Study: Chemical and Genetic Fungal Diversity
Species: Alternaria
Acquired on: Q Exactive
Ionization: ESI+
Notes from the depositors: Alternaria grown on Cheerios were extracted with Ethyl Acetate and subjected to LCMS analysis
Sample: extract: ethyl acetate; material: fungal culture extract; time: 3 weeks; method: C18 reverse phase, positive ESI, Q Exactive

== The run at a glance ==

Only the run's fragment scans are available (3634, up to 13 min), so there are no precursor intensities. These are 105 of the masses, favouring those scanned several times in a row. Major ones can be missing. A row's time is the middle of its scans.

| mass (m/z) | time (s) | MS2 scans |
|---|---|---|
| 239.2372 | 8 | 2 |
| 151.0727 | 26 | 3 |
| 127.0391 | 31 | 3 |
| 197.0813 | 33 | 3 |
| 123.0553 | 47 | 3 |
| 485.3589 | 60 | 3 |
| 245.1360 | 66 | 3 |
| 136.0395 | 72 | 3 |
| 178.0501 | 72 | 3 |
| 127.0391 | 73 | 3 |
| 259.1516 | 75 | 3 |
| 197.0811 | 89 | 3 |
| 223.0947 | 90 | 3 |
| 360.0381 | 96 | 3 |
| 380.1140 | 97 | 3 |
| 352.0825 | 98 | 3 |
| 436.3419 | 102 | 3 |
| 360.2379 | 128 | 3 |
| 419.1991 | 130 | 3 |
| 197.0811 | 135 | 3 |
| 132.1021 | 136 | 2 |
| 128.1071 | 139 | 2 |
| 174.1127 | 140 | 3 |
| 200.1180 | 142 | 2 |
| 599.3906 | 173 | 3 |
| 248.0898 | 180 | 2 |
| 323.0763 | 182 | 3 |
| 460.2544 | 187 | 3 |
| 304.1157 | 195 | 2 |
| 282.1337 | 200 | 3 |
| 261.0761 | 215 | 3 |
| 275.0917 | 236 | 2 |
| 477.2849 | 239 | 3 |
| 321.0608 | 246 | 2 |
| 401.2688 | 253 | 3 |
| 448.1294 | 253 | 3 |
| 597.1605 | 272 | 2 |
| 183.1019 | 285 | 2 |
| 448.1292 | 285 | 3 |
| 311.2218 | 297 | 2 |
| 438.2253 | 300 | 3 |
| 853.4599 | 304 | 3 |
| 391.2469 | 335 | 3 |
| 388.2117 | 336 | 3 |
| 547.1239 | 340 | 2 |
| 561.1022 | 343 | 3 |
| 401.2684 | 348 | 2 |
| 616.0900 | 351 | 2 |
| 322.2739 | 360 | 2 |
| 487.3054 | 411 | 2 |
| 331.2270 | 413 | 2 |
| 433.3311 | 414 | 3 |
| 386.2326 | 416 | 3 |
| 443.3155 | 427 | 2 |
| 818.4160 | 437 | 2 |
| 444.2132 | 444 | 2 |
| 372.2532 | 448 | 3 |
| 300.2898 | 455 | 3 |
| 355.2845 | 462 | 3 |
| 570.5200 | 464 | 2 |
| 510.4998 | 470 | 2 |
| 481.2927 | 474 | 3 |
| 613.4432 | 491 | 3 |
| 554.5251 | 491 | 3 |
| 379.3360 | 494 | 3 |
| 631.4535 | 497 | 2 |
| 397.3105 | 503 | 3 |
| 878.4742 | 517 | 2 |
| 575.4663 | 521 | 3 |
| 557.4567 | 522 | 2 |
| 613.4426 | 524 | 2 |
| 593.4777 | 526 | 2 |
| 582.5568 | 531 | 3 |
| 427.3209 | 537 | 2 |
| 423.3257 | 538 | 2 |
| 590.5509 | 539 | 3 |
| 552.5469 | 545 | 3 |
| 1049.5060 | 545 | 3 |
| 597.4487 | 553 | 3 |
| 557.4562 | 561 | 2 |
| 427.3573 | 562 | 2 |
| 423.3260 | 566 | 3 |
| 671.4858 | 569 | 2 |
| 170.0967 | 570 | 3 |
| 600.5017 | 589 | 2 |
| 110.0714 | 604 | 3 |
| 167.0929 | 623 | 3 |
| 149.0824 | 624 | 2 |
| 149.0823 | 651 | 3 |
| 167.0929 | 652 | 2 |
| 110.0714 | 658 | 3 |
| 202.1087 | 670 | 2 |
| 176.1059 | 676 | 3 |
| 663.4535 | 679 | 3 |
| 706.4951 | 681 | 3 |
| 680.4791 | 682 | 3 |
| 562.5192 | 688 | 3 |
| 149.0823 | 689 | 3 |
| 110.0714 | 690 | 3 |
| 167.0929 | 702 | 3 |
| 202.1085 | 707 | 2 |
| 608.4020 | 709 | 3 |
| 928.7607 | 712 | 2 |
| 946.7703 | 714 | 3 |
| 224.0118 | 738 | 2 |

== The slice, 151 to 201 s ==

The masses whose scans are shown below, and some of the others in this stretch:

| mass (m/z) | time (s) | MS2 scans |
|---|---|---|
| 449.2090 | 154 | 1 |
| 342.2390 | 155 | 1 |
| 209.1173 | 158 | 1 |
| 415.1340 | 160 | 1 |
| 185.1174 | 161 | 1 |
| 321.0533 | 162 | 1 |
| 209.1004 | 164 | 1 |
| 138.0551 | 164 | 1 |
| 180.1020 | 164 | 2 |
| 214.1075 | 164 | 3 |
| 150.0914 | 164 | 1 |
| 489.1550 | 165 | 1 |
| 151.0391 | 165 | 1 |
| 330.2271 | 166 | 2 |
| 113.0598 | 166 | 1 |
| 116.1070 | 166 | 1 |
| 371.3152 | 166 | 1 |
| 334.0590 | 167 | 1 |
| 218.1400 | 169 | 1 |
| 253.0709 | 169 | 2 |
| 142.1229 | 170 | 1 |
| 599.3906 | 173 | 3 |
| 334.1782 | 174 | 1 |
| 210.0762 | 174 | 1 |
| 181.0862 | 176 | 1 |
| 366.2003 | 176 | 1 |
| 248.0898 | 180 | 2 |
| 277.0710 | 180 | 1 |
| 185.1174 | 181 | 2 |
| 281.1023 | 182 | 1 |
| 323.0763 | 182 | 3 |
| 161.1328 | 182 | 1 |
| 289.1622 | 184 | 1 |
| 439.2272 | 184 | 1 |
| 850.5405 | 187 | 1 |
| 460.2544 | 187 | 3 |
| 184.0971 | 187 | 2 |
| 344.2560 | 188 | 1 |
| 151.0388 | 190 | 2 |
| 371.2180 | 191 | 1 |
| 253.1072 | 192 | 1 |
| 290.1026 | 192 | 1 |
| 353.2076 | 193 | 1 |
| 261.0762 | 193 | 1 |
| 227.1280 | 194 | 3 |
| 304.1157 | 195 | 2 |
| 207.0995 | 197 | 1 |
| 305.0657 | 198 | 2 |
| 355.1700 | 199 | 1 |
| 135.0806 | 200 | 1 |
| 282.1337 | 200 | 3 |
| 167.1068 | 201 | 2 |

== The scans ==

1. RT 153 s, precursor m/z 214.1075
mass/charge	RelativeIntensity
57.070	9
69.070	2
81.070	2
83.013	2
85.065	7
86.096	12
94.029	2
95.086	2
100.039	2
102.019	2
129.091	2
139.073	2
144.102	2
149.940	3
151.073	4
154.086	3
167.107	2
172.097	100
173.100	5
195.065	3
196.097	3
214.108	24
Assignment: C10H16NO4+; most likely C10H15NO4 as [M+H]+. No structure assigned. (p = 0.71).
Peak assignments:
- 57.070: C4H9+
- 85.065: C5H9O+
- 86.096: C5H12N+
- 172.097: C8H14NO3+ loss of C2H2O
- 214.108: C10H16NO4+ precursor

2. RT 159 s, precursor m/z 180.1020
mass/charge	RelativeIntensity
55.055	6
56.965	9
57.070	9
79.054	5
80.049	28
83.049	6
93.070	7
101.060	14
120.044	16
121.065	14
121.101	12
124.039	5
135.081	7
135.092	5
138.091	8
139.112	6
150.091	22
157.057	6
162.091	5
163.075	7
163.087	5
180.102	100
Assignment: The ion is C10H14NO2+. May be an in-source fragment. (p = 0.99).
Peak assignments:
- 55.055: C4H7+
- 57.070: C4H9+
- 79.054: C6H7+
- 80.049: C5H6N+
- 83.049: C5H7O+ loss of C5H7NO
- 93.070: C7H9+ loss of C3H5NO2
- 101.060: C5H9O2+ loss of C5H5N
- 120.044: C7H6NO+ loss of C3H8O
- 121.065: C8H9O+ loss of C2H5NO
- 124.039: C6H6NO2+ loss of C4H8
- 135.081: C9H11O+ loss of CH3NO
- 138.091: C8H12NO+ loss of C2H2O
- 150.091: C9H12NO+ loss of CH2O
- 162.091: C10H12NO+ loss of H2O
- 163.075: C10H11O2+ loss of NH3
- 180.102: C10H14NO2+ precursor

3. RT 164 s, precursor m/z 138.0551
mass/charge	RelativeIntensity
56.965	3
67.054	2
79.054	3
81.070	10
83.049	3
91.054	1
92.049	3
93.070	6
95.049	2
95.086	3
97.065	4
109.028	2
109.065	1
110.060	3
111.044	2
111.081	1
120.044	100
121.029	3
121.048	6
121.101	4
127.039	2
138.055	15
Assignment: The ion is C7H8NO2+. (p = 1.00).
Peak assignments:
- 120.044: C7H6NO+ loss of H2O
- 138.055: C7H8NO2+ precursor

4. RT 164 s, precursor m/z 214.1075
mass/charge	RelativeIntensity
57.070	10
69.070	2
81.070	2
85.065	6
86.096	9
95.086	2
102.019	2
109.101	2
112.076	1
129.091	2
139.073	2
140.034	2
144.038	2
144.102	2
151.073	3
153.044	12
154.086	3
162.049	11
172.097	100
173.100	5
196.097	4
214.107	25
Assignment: The ion is C10H16NO4+. (p = 1.00).
Peak assignments:
- 57.070: C4H9+
- 85.065: C5H9O+
- 86.096: C5H12N+
- 172.097: C8H14NO3+ loss of C2H2O
- 214.107: C10H16NO4+ precursor

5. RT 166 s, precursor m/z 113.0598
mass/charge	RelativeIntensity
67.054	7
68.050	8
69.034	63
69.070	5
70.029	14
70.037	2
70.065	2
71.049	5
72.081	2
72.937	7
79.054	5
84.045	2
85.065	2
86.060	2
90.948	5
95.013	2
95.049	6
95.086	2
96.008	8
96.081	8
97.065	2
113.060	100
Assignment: The ion is C6H9O2+. (p = 1.00).
Peak assignments:
- 67.054: C5H7+ loss of CH2O2
- 69.034: C4H5O+ loss of C2H4O
- 69.070: C5H9+ loss of CO2
- 71.049: C4H7O+ loss of C2H2O
- 95.049: C6H7O+ loss of H2O
- 113.060: C6H9O2+ precursor
Possible structures for C6H10O3 [M+H-H2O]+ (probability):
- (Hydroxyethyl)methacrylate, C=C(C)C(=O)OCCO (0.14)
- something else (0.86)

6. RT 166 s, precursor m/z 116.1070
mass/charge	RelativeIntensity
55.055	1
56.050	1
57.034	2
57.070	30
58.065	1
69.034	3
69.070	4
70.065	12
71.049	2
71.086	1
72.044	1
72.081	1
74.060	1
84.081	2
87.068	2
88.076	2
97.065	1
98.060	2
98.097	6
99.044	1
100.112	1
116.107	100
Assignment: The ion is C6H14NO+. (p = 1.00).
Peak assignments:
- 56.050: C3H6N+ loss of C3H8O
- 57.034: C3H5O+ loss of C3H9N
- 57.070: C4H9+ loss of C2H5NO
- 69.070: C5H9+ loss of CH5NO
- 70.065: C4H8N+ loss of C2H6O
- 71.049: C4H7O+ loss of C2H7N
- 72.044: C3H6NO+ loss of C3H8
- 72.081: C4H10N+ loss of C2H4O
- 84.081: C5H10N+ loss of CH4O
- 88.076: C4H10NO+ loss of C2H4
- 98.097: C6H12N+ loss of H2O
- 116.107: C6H14NO+ precursor

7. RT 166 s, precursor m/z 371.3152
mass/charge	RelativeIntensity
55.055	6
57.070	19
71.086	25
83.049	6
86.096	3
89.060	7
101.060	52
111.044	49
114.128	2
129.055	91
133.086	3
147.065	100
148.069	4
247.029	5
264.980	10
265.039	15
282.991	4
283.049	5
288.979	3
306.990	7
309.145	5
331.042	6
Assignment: Level 3: C22H42O4 | [M+H]+ | Di(2-ethylhexyl) adipate or isomer | CCCCC(CC)COC(=O)CCCCC(=O)OCC(CC)CCCC.
Peak assignments:
- 55.055: C4H7+
- 57.070: C4H9+
- 71.086: C5H11+
- 83.049: C5H7O+
- 101.060: C5H9O2+
- 111.044: C6H7O2+
- 129.055: C6H9O3+
- 147.065: C6H11O4+

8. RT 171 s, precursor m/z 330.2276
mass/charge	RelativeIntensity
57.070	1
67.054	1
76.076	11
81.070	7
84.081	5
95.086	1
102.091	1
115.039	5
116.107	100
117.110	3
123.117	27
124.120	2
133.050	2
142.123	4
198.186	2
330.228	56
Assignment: C17H32NO5+; most likely C17H31NO5 as [M+H]+. No structure assigned. (p = 0.97).
Peak assignments:
- 76.076: C3H10NO+
- 81.070: C6H9+
- 84.081: C5H10N+
- 115.039: C5H7O3+
- 116.107: C6H14NO+
- 123.117: C9H15+
- 142.123: C8H16NO+
- 330.228: C17H32NO5+ precursor
Possible structures for C17H31NO5 [M+H]+ (probability):
- COCCN1C(C)(C)CC(OC(=O)CCCC(=O)O)CC1(C)C (in silico) (0.09)
- COCCN1C(C)(C)CC(OC(=O)CCC(=O)OC)CC1(C)C (in silico) (0.06)
- something else (0.85)

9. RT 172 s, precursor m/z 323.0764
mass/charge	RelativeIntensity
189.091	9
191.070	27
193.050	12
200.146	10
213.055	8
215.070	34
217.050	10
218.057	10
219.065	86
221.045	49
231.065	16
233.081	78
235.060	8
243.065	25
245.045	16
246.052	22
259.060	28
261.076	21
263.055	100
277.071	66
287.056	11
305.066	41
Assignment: The ion is C15H15O8+. (p = 1.00).
Peak assignments:
- 189.091: C12H13O2+
- 191.070: C11H11O3+
- 193.050: C10H9O4+
- 213.055: C13H9O3+
- 215.070: C13H11O3+
- 217.050: C12H9O4+
- 218.057: C12H10O4+•
- 219.065: C12H11O4+
- 221.045: C11H9O5+
- 231.065: C13H11O4+ loss of C2H4O4
- 233.081: C13H13O4+ loss of C2H2O4
- 235.060: C12H11O5+ loss of C3H4O3
- 243.065: C14H11O4+ loss of CH4O4
- 245.045: C13H9O5+ loss of C2H6O3
- 246.052: C13H10O5+•
- 259.060: C14H11O5+ loss of CH2O2 + H2O
- 261.076: C14H13O5+ loss of CH2O3
- 263.055: C13H11O6+ loss of C2H4O2
- 277.071: C14H13O6+ loss of CH2O2
- 287.056: C15H11O6+ loss of 2 H2O
- 305.066: C15H13O7+ loss of H2O

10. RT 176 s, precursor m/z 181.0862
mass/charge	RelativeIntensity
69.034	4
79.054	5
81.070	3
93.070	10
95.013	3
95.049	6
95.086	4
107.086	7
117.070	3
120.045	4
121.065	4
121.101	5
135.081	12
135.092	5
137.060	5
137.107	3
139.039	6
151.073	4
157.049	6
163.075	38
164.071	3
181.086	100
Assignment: C10H13O3+; most likely C10H12O3 as [M+H]+. No structure assigned. (p = 0.75).
Peak assignments:
- 69.034: C4H5O+
- 79.054: C6H7+
- 81.070: C6H9+
- 93.070: C7H9+ loss of C3H4O3
- 95.013: C5H3O2+ loss of C5H10O
- 95.049: C6H7O+ loss of C4H6O2
- 95.086: C7H11+ loss of C3H2O3
- 107.086: C8H11+ loss of C2H2O3
- 117.070: C9H9+ loss of CH2O2 + H2O
- 121.065: C8H9O+ loss of C2H4O2
- 135.081: C9H11O+ loss of CH2O2
- 137.060: C8H9O2+ loss of C2H4O
- 139.039: C7H7O3+ loss of C3H6
- 163.075: C10H11O2+ loss of H2O
- 181.086: C10H13O3+ precursor

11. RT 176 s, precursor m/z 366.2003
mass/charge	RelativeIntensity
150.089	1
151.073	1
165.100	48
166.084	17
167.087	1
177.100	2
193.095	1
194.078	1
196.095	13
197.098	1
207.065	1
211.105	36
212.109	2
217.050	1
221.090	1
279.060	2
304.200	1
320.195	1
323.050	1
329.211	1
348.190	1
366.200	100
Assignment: C16H29N3NaO5+; most likely C16H29N3O5 as [M+Na]+. No structure assigned. (p = 1.00).
Peak assignments:
- 165.100: C7H14N2NaO+
- 166.084: C7H13NNaO2+
- 177.100: C8H14N2NaO+
- 196.095: C8H15NNaO3+
- 211.105: C8H16N2NaO3+
- 366.200: C16H29N3NaO5+ precursor
Possible structures for C16H29N3O5 [M+Na]+ (probability):
- CC(=O)NCCCCC(NC(=O)C(CC(C)C)NC(C)=O)C(=O)O (in silico) (0.11)
- CCC(C)C(NC(C)=O)C(=O)NC(CCCCNC(C)=O)C(=O)O (in silico) (0.05)
- something else (0.84)

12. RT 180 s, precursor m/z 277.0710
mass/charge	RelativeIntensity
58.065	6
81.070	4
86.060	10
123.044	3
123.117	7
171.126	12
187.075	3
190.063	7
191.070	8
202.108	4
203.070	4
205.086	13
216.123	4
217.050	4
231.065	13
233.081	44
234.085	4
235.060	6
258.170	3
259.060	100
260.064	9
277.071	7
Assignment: The ion is C14H13O6+. (p = 1.00).
Peak assignments:
- 81.070: C6H9+
- 191.070: C11H11O3+ loss of C3H2O3
- 205.086: C12H13O3+ loss of C2O3
- 217.050: C12H9O4+ loss of C2H4O2
- 231.065: C13H11O4+ loss of CH2O2
- 233.081: C13H13O4+ loss of CO2
- 235.060: C12H11O5+ loss of C2H2O
- 259.060: C14H11O5+ loss of H2O
- 277.071: C14H13O6+ precursor

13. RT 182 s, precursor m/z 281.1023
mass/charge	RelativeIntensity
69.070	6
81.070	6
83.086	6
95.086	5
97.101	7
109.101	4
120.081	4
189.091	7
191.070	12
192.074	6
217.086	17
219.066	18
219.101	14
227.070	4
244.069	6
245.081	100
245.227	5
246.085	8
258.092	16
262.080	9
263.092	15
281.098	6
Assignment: C14H17O6+; most likely C14H16O6 as [M+H]+. No structure assigned. (p = 0.94).
Peak assignments:
- 69.070: C5H9+
- 81.070: C6H9+
- 83.086: C6H11+
- 95.086: C7H11+
- 97.101: C7H13+
- 109.101: C8H13+
- 189.091: C12H13O2+ loss of C2H4O4
- 191.070: C11H11O3+ loss of C3H6O3
- 217.086: C13H13O3+ loss of CH2O2 + H2O
- 219.066: C12H11O4+ loss of C2H6O2
- 219.101: C13H15O3+ loss of CH2O3
- 227.070: C14H11O3+ loss of 3 H2O
- 245.081: C14H13O4+ loss of 2 H2O
- 263.092: C14H15O5+ loss of H2O

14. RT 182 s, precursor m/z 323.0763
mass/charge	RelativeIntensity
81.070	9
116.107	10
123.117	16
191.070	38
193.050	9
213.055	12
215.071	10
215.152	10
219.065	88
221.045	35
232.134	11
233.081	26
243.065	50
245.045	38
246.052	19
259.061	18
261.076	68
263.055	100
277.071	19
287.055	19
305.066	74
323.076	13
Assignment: C15H15O8+; most likely C15H14O8 as [M+H]+. No structure assigned. (p = 0.96).
Peak assignments:
- 81.070: C6H9+
- 191.070: C11H11O3+
- 193.050: C10H9O4+
- 213.055: C13H9O3+
- 215.071: C13H11O3+
- 219.065: C12H11O4+
- 221.045: C11H9O5+
- 233.081: C13H13O4+ loss of C2H2O4
- 243.065: C14H11O4+ loss of CH4O4
- 245.045: C13H9O5+ loss of C2H6O3
- 246.052: C13H10O5+•
- 259.061: C14H11O5+ loss of CH2O2 + H2O
- 261.076: C14H13O5+ loss of CH2O3
- 263.055: C13H11O6+ loss of C2H4O2
- 277.071: C14H13O6+ loss of CH2O2
- 287.055: C15H11O6+ loss of 2 H2O
- 305.066: C15H13O7+ loss of H2O
- 323.076: C15H15O8+ precursor
Possible structures for C15H14O8 [M+H]+ (probability):
- COc1cc(O)c(C(=O)O)c(C2=CC(=O)OC2(C)CC(=O)O)c1 (0.32)
- COc1cc(O)c2c(c1)C1(CC(=O)O)OC(=O)CC1(C)OC2=O (0.08)
- COc1cc(O)c2c(c1)C(=CC(=O)O)C(C)(CC(=O)O)OC2=O (0.06)
- something else (0.54)

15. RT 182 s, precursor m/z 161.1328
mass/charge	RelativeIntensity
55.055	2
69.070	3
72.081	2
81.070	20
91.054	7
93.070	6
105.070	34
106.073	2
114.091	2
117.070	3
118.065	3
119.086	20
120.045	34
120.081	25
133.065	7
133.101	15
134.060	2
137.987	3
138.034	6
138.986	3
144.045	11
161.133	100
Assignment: The ion at 81.070 would be the monomer if this is a proton-bound dimer. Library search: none. Formula: undetermined. Losses from the precursor: C2H4 to 133.101, C3H6 to 119.086, C4H8 to 105.070, C5H8 to 93.070. By mass alone: 133.101 C10H13+, 119.086 C9H11+, 117.070 C9H9+, 105.070 C8H9+, 93.070 C7H9+, 91.054 C7H7+, 81.070 C6H9+, 69.070 C5H9+, 55.055 C4H7+. Often a marker: 91.054 (benzyl or tropylium); isomers are possible.

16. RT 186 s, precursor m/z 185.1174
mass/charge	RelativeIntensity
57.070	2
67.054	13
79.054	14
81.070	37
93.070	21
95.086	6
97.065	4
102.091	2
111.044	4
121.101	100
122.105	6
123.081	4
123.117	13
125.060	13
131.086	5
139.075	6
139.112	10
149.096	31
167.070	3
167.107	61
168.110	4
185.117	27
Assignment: C10H17O3+; most likely C10H16O3 as [M+H]+. No structure assigned. (p = 0.94).
Peak assignments:
- 67.054: C5H7+
- 79.054: C6H7+
- 81.070: C6H9+
- 93.070: C7H9+ loss of C3H8O3
- 95.086: C7H11+ loss of C3H6O3
- 111.044: C6H7O2+ loss of C4H10O
- 123.117: C9H15+ loss of CH2O3
- 125.060: C7H9O2+ loss of C3H8O
- 131.086: C10H11+ loss of 3 H2O
- 139.075: C8H11O2+ loss of C2H6O
- 139.112: C9H15O+ loss of CH2O2
- 149.096: C10H13O+ loss of 2 H2O
- 167.107: C10H15O2+ loss of H2O
- 185.117: C10H17O3+ precursor

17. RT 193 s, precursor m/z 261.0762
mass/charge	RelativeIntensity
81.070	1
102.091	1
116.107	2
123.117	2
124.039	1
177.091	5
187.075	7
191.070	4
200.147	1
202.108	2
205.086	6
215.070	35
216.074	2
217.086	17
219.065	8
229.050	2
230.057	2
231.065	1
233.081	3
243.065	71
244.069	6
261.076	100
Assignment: The ion is C14H13O5+. (p = 1.00).
Peak assignments:
- 177.091: C11H13O2+ loss of C3O3
- 187.075: C12H11O2+ loss of C2H2O3
- 191.070: C11H11O3+ loss of C3H2O2
- 205.086: C12H13O3+ loss of C2O2
- 215.070: C13H11O3+ loss of CH2O2
- 217.086: C13H13O3+ loss of CO2
- 219.065: C12H11O4+ loss of C2H2O
- 233.081: C13H13O4+ loss of CO
- 243.065: C14H11O4+ loss of H2O
- 261.076: C14H13O5+ precursor

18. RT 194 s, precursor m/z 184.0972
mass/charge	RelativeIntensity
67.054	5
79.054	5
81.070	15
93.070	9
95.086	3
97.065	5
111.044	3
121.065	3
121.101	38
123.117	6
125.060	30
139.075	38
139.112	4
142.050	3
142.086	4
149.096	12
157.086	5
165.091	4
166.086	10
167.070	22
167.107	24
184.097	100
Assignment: C9H14NO3+; most likely C9H13NO3 as [M+H]+. No structure assigned. (p = 0.92).
Peak assignments:
- 67.054: C5H7+
- 79.054: C6H7+
- 81.070: C6H9+
- 93.070: C7H9+ loss of C2H5NO3
- 95.086: C7H11+ loss of C2H3NO3
- 97.065: C6H9O+ loss of C3H5NO2
- 111.044: C6H7O2+ loss of C3H7NO
- 121.065: C8H9O+ loss of CH5NO2
- 125.060: C7H9O2+ loss of C2H5NO
- 139.075: C8H11O2+ loss of CH3NO
- 142.050: C6H8NO3+ loss of C3H6
- 142.086: C7H12NO2+ loss of C2H2O
- 157.086: C8H13O3+ loss of HCN
- 166.086: C9H12NO2+ loss of H2O
- 167.070: C9H11O3+ loss of NH3
- 184.097: C9H14NO3+ precursor
Possible structures for C9H13NO3 [M+H]+ (probability):
- 3-Aipta, CC(=O)C1=C(O)C(C(C)C)NC1=O (0.20)
- something else (0.80)

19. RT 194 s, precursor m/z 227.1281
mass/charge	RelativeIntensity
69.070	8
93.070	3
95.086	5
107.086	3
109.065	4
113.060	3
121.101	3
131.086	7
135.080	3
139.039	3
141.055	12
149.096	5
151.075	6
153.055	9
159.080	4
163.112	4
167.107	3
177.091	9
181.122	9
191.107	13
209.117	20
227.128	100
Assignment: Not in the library, but it fragments like 2-((1S)-1-Hydroxypentyl)-4-methoxy-2,3-dihydropyran-6-one (CCCCC(O)C1CC(OC)=CC(=O)O1) offset by +12.0000 = +C. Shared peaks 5, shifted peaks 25. Formula C12H18O4, [M+H]+. The scaffold is a hypothesis.
Peak assignments:
- 69.070: C5H9+
- 93.070: C7H9+
- 95.086: C7H11+
- 107.086: C8H11+
- 109.065: C7H9O+
- 113.060: C6H9O2+
- 131.086: C10H11+
- 135.080: C9H11O+ loss of C3H8O3
- 139.039: C7H7O3+ loss of C5H12O
- 141.055: C7H9O3+ loss of C5H10O
- 149.096: C10H13O+ loss of C2H6O3
- 153.055: C8H9O3+ loss of C4H10O
- 159.080: C11H11O+
- 163.112: C11H15O+ loss of CH2O2 + H2O
- 167.107: C10H15O2+ loss of C2H4O2
- 177.091: C11H13O2+
- 181.122: C11H17O2+ loss of CH2O2
- 191.107: C12H15O2+ loss of 2 H2O
- 209.117: C12H17O3+ loss of H2O
- 227.128: C12H19O4+ precursor

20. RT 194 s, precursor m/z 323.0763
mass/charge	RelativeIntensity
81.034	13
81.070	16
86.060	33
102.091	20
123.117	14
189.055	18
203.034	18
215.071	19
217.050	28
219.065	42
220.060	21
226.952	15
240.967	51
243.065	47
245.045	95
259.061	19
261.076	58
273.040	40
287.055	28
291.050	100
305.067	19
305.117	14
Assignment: C15H15O8+; most likely C15H14O8 as [M+H]+. No structure assigned. (p = 0.95).
Peak assignments:
- 81.034: C5H5O+
- 81.070: C6H9+
- 189.055: C11H9O3+
- 203.034: C11H7O4+
- 215.071: C13H11O3+
- 217.050: C12H9O4+
- 219.065: C12H11O4+
- 243.065: C14H11O4+ loss of CH4O4
- 245.045: C13H9O5+ loss of C2H6O3
- 259.061: C14H11O5+ loss of CH2O2 + H2O
- 261.076: C14H13O5+ loss of CH2O3
- 273.040: C14H9O6+
- 287.055: C15H11O6+ loss of 2 H2O
- 291.050: C14H11O7+ loss of CH4O
- 305.067: C15H13O7+ loss of H2O
Possible structures for C15H14O8 [M+H]+ (probability):
- COc1cc(O)c(C(=O)O)c(C2=CC(=O)OC2(C)CC(=O)O)c1 (0.19)
- COc1cc(O)c2c(c1)C1(CC(=O)O)OC(=O)CC1(C)OC2=O (0.06)
- Altenuic acid IV, COc1cc(O)c(C(=O)O)c(C(=CC(=O)O)C(C)=CC(=O)O)c1 (0.06)
- COc1cc(O)c2c(c1)C(=CC(=O)O)C(C)(CC(=O)O)OC2=O (0.04)
- something else (0.65)

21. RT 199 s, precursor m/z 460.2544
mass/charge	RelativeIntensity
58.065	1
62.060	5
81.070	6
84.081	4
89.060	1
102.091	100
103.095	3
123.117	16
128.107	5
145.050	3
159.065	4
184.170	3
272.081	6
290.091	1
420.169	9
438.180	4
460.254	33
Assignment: C22H38NO9+; most likely C22H37NO9 as [M+H]+. No structure assigned. A better scan would help confirm this. (p = 0.74).
Peak assignments:
- 62.060: C2H8NO+
- 81.070: C6H9+
- 102.091: C5H12NO+
- 123.117: C9H15+
- 128.107: C7H14NO+
- 460.254: C22H38NO9+ precursor
Possible structures for C22H37NO9 [M+H]+ (probability):
- COC(=O)CCC(=O)OCCOC(=O)CCC(=O)OCCN1C(C)(C)CC(O)CC1(C)C (in silico) (0.13)
- something else (0.87)

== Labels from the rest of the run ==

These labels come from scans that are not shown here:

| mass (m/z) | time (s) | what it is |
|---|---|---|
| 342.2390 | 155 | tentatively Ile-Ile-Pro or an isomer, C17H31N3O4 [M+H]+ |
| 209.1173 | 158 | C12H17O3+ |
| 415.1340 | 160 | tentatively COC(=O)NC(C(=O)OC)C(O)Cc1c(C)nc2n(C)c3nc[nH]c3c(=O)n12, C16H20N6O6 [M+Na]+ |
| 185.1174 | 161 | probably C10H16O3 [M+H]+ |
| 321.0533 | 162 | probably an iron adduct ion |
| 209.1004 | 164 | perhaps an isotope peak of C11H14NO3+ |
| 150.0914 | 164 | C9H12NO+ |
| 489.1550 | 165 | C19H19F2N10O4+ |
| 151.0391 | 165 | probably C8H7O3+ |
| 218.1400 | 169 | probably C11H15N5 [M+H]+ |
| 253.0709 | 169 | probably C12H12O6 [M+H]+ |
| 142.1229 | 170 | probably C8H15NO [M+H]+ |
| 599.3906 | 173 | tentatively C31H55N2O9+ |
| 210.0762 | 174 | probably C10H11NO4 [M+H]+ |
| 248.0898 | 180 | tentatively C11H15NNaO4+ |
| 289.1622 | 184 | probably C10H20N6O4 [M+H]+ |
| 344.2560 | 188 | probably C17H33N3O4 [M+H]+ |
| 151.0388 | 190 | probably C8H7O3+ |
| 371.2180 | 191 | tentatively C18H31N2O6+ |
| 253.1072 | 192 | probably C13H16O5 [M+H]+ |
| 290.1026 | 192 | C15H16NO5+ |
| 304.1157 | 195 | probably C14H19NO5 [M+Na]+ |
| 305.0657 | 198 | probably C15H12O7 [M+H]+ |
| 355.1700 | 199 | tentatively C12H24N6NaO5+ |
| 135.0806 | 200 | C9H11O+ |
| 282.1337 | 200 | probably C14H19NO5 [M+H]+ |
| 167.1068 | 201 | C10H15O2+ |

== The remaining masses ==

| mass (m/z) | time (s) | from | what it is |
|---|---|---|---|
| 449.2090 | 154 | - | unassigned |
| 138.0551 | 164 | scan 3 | C7H8NO2+ |
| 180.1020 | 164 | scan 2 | C10H14NO2+ |
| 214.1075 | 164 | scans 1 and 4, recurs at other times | probably C10H15NO4 [M+H]+ (perhaps background, or a peak's tail) |
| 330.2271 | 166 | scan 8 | probably C17H31NO5 [M+H]+ |
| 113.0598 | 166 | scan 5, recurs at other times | C6H9O2+ (perhaps background, or a peak's tail) |
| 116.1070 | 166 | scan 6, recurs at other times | C6H14NO+ (perhaps background, or a peak's tail) |
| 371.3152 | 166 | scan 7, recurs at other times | tentatively Di(2-ethylhexyl) adipate or an isomer, C22H42O4 [M+H]+, usually a lab contaminant (perhaps background, or a peak's tail) |
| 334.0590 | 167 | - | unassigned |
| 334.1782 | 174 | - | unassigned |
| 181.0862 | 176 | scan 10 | probably C10H12O3 [M+H]+ |
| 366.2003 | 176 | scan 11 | probably C16H29N3O5 [M+Na]+ |
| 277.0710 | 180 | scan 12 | C14H13O6+ |
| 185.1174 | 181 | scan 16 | probably C10H16O3 [M+H]+ |
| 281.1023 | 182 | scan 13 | probably C14H16O6 [M+H]+ |
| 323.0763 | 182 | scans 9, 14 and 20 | probably C15H14O8 [M+H]+ |
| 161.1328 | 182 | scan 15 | unassigned |
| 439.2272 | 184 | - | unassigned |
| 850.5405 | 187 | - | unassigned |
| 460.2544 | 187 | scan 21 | probably C22H37NO9 [M+H]+ |
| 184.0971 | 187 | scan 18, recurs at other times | probably C9H13NO3 [M+H]+ (perhaps background, or a peak's tail) |
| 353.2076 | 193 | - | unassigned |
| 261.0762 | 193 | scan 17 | C14H13O5+ |
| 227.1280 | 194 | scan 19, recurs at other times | probably C12H18O4 [M+H]+ (perhaps background, or a peak's tail) |
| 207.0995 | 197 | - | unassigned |